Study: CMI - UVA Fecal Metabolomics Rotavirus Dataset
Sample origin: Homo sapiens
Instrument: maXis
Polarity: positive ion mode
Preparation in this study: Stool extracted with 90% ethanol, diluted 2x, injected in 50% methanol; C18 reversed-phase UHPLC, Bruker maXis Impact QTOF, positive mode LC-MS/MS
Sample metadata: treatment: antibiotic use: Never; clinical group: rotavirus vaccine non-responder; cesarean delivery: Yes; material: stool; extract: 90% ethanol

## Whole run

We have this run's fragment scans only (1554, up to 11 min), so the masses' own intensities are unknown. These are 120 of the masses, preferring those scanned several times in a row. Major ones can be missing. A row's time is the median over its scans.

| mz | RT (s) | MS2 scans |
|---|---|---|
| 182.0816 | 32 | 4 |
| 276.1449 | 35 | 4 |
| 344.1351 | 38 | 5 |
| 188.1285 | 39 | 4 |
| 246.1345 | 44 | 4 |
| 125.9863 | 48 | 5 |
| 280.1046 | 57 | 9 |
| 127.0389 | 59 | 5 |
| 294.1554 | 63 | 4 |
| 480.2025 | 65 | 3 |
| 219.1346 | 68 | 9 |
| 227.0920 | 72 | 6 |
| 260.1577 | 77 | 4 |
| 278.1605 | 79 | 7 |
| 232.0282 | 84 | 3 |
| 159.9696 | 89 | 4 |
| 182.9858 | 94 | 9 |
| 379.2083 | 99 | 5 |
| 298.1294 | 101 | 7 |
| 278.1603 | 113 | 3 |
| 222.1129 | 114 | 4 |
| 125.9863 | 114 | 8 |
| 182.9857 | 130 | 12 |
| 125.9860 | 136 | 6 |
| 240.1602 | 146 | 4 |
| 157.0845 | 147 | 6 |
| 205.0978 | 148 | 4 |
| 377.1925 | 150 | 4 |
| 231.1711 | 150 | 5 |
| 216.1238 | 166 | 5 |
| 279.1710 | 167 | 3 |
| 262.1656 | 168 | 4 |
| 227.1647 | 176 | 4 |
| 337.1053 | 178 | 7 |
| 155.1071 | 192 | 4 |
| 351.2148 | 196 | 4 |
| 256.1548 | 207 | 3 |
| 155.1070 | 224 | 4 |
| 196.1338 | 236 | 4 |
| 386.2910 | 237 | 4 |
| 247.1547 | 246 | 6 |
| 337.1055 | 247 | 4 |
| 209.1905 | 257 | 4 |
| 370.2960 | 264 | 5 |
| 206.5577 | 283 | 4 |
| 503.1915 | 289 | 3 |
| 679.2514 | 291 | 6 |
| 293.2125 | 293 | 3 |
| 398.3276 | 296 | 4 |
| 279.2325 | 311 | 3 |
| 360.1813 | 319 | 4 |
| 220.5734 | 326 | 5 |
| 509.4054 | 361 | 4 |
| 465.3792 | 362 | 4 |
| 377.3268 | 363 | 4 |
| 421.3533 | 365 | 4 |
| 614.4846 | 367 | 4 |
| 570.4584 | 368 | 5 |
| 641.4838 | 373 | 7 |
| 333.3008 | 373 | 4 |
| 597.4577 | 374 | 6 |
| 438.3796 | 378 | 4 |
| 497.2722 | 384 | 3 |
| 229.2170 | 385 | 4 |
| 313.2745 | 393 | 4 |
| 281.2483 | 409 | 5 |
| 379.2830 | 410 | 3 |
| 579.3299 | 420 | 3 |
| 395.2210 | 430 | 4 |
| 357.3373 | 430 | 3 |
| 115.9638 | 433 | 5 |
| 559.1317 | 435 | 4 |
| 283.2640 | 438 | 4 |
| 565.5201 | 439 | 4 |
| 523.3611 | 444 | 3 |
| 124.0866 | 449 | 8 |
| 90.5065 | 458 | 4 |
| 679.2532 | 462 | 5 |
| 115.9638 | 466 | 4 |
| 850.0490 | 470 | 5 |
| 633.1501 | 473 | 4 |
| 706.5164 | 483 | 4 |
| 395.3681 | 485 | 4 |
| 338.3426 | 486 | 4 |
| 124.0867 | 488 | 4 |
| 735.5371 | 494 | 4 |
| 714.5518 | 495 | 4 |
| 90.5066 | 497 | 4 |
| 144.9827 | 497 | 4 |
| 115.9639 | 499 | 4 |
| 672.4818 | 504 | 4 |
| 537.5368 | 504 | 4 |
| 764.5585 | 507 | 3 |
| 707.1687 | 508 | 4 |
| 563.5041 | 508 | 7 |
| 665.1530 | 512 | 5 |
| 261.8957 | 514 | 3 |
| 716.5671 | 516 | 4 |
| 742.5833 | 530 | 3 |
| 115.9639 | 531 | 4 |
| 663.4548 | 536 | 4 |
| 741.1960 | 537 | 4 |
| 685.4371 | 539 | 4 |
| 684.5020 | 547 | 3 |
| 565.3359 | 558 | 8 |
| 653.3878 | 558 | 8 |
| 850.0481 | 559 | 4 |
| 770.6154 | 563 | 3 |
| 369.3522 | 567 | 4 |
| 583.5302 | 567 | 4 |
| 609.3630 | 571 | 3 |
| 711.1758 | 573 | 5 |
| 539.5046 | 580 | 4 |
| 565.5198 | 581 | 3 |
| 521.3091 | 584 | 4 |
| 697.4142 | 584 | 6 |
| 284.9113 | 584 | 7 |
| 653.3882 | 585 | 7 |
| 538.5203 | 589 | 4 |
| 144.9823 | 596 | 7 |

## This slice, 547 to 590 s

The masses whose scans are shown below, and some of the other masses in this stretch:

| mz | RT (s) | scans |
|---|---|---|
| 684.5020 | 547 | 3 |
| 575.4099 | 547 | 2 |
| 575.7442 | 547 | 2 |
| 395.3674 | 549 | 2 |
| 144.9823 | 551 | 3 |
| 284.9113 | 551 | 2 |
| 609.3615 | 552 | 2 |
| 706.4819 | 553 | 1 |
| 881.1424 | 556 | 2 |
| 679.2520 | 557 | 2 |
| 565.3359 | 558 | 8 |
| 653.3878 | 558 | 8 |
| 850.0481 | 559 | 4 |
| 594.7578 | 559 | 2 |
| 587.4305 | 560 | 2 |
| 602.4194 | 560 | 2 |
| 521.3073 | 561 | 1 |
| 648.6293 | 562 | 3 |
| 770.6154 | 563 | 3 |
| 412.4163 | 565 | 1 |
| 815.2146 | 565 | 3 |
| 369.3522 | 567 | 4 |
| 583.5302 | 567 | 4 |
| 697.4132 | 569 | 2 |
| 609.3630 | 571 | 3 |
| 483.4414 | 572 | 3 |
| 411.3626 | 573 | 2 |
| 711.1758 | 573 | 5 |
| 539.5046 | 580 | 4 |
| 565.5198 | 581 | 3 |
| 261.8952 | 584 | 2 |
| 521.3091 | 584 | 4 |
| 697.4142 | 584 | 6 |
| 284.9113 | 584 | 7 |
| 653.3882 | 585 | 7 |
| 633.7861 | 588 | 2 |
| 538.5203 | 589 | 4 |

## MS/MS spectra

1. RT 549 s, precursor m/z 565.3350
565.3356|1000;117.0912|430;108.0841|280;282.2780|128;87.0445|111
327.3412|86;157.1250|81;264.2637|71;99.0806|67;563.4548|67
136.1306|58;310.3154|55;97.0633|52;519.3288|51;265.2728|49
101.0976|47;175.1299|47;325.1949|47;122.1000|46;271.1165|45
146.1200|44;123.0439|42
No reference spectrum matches. No formula scored well. Mass differences fit CH2O2 to 519.3288. Small ions: 123.0439 C7H7O2+, 117.0912 C6H13O2+, 99.0806 C6H11O+, 87.0445 C4H7O2+.

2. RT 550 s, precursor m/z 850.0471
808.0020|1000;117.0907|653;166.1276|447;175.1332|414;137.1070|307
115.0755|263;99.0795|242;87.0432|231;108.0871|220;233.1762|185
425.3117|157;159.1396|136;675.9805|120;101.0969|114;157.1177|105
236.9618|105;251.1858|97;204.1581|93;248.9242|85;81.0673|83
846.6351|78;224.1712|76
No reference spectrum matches. No formula scored well. Small ions: 137.1070 C8H13N2+, 117.0907 C6H13O2+, 115.0755 C6H11O2+.

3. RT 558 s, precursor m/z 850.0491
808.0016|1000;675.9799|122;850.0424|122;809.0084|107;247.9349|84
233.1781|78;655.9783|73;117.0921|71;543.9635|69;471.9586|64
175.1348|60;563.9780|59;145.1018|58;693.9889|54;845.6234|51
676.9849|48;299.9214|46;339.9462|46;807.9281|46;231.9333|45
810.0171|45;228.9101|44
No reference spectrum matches. No formula scored well. Mass differences fit C3H6 to 808.0016. Small ions: 145.1018 C11H13+.

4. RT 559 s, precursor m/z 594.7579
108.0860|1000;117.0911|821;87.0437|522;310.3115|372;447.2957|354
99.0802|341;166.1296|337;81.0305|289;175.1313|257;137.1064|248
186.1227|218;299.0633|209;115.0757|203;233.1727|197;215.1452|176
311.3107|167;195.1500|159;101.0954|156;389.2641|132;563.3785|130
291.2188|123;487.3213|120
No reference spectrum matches. No formula scored well. Small ions: 117.0911 C6H13O2+, 115.0757 C6H11O2+, 99.0802 C6H11O+, 87.0437 C4H7O2+.

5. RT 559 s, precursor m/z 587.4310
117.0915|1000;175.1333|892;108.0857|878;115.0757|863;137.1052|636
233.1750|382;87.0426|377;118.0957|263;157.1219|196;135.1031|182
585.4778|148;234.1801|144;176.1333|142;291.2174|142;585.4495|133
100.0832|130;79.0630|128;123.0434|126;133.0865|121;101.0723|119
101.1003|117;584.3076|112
Tentative composition C36H59O6+. This scan alone may not settle the call.

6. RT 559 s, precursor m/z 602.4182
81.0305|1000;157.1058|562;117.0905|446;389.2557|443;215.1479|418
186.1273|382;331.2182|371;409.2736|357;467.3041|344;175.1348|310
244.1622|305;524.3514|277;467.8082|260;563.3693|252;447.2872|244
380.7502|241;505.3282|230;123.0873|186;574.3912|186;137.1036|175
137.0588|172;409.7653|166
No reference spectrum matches. No formula scored well.

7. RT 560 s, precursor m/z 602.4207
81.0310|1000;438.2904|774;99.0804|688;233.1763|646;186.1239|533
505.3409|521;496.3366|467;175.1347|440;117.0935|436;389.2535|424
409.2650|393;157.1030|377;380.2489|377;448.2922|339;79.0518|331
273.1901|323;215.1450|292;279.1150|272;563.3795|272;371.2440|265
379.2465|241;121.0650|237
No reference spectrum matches. No formula scored well. Small ions: 121.0650 C8H9O+, 99.0804 C6H11O+.

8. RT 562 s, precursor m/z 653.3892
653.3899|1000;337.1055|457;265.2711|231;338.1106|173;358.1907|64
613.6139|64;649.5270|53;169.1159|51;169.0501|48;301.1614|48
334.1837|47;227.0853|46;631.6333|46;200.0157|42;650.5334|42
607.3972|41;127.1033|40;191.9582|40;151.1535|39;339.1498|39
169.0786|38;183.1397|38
Tentative composition C35H57O11+. This scan alone may not settle the call.

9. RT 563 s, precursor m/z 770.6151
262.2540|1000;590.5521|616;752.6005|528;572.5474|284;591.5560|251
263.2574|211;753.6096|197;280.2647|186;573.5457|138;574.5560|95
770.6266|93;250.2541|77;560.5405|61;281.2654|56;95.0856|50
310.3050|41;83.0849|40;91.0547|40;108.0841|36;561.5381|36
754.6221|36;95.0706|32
Lipid HexCer 38:2;O3 (C44H83NO9, [M+H]+); chains and positions are not fixed. (p = 0.97).
Annotated peaks:
  95.0856 = C7H11+
  250.2541 = C17H32N+
  262.2540 = C18H32N+
  280.2647 = C18H34NO+
  560.5405 = C37H70NO2+
  573.5457 = C35H73O5+ loss of C9H11NO4
  574.5560 = C38H72NO2+ loss of C6H12O7
  590.5521 = C38H72NO3+ loss of C6H12O6
  753.6096 = C44H83NO8+•

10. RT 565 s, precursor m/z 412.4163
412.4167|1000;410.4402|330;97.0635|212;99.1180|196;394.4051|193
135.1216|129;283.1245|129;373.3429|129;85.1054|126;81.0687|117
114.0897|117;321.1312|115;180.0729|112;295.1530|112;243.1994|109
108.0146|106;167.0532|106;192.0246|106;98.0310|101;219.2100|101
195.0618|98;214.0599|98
Tentative composition C26H54NO2+. This scan alone may not settle the call.

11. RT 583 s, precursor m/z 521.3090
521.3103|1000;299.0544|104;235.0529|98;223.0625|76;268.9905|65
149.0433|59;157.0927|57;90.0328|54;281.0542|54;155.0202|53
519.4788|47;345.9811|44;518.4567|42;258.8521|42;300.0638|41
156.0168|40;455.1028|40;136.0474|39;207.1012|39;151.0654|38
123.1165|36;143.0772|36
Likely siloxane background ion. This scan alone may not settle the call. (p = 0.93)

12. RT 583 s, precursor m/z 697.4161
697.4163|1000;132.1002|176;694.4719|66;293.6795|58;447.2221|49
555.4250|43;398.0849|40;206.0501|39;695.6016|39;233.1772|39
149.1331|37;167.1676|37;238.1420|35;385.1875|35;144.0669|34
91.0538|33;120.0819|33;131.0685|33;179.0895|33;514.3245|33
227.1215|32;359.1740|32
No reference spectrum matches. No formula scored well. Small ions: 149.1331 C11H17+, 91.0538 C7H7+. Possible markers: 91.0538 (benzyl or tropylium).

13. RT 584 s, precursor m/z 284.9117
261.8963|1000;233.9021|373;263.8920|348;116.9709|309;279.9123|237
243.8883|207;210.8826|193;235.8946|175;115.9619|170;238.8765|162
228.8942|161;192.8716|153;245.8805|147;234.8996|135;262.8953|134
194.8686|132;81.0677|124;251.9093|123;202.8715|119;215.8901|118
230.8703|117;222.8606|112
Likely inorganic or metal-containing ion. (p = 0.65)

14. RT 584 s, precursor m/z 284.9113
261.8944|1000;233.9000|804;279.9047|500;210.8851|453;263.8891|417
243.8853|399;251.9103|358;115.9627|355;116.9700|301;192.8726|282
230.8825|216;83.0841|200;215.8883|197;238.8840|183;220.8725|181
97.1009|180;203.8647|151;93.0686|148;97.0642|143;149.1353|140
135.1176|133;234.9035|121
Likely inorganic or metal-containing ion. (p = 0.65)

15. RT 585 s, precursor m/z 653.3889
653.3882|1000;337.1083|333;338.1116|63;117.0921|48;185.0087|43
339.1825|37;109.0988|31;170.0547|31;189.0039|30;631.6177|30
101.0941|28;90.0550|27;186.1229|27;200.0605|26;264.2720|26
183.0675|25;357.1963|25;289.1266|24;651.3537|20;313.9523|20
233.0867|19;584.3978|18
Tentative composition C35H57O11+. This scan alone may not settle the call. (p = 0.66).
Annotated peaks:
  117.0921 = C6H13O2+
  185.0087 = C7H5O6+
  189.0039 = C6H5O7+
  337.1083 = C20H17O5+
  653.3882 = precursor

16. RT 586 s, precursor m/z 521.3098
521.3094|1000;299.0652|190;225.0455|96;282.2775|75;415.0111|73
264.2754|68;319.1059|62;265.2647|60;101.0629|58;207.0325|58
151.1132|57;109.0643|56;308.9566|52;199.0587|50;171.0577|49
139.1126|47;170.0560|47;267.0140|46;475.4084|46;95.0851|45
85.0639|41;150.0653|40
Likely siloxane background ion. This scan alone may not settle the call. (p = 0.93)

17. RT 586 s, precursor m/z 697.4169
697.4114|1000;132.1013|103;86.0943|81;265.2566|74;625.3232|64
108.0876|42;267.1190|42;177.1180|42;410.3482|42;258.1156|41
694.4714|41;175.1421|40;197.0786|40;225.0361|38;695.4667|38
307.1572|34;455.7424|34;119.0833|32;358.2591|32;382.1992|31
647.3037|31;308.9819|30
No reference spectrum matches. No formula scored well.

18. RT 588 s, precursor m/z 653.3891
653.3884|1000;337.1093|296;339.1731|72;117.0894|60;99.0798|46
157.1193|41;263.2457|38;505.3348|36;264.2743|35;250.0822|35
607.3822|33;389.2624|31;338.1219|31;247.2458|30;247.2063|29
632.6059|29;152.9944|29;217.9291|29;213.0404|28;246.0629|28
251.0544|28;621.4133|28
Tentative composition C35H57O11+. This scan alone may not settle the call.

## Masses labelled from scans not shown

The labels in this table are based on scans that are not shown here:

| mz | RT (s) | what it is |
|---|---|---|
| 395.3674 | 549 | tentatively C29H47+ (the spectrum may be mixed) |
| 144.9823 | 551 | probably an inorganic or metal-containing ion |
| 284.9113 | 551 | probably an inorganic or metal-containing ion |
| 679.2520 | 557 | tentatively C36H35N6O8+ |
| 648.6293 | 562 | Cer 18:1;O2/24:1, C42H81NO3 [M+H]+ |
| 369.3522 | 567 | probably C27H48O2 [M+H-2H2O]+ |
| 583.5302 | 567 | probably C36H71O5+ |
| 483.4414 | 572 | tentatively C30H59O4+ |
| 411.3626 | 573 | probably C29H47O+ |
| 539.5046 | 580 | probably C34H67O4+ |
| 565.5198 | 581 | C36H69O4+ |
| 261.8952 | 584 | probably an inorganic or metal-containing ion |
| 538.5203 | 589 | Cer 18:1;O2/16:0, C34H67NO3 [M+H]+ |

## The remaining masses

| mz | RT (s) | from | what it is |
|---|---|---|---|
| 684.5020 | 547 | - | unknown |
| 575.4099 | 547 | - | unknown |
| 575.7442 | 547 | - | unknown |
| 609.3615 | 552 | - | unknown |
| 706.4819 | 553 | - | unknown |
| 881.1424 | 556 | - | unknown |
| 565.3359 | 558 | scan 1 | unknown |
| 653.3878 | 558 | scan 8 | tentatively C35H57O11+ |
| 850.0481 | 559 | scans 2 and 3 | unknown |
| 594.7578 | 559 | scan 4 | unknown |
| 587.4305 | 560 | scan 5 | tentatively C36H59O6+ |
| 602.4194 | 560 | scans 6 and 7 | unknown |
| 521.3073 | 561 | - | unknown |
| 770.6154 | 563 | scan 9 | HexCer 38:2;O3, C44H83NO9 [M+H]+ |
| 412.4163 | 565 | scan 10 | tentatively C26H54NO2+ |
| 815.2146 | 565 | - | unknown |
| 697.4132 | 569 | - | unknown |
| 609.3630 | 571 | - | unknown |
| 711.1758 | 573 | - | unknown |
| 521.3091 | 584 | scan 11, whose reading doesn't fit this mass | unknown |
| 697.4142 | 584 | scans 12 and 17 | unknown |
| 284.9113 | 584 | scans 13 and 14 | probably an inorganic or metal-containing ion |
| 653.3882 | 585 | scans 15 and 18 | tentatively C35H57O11+ |
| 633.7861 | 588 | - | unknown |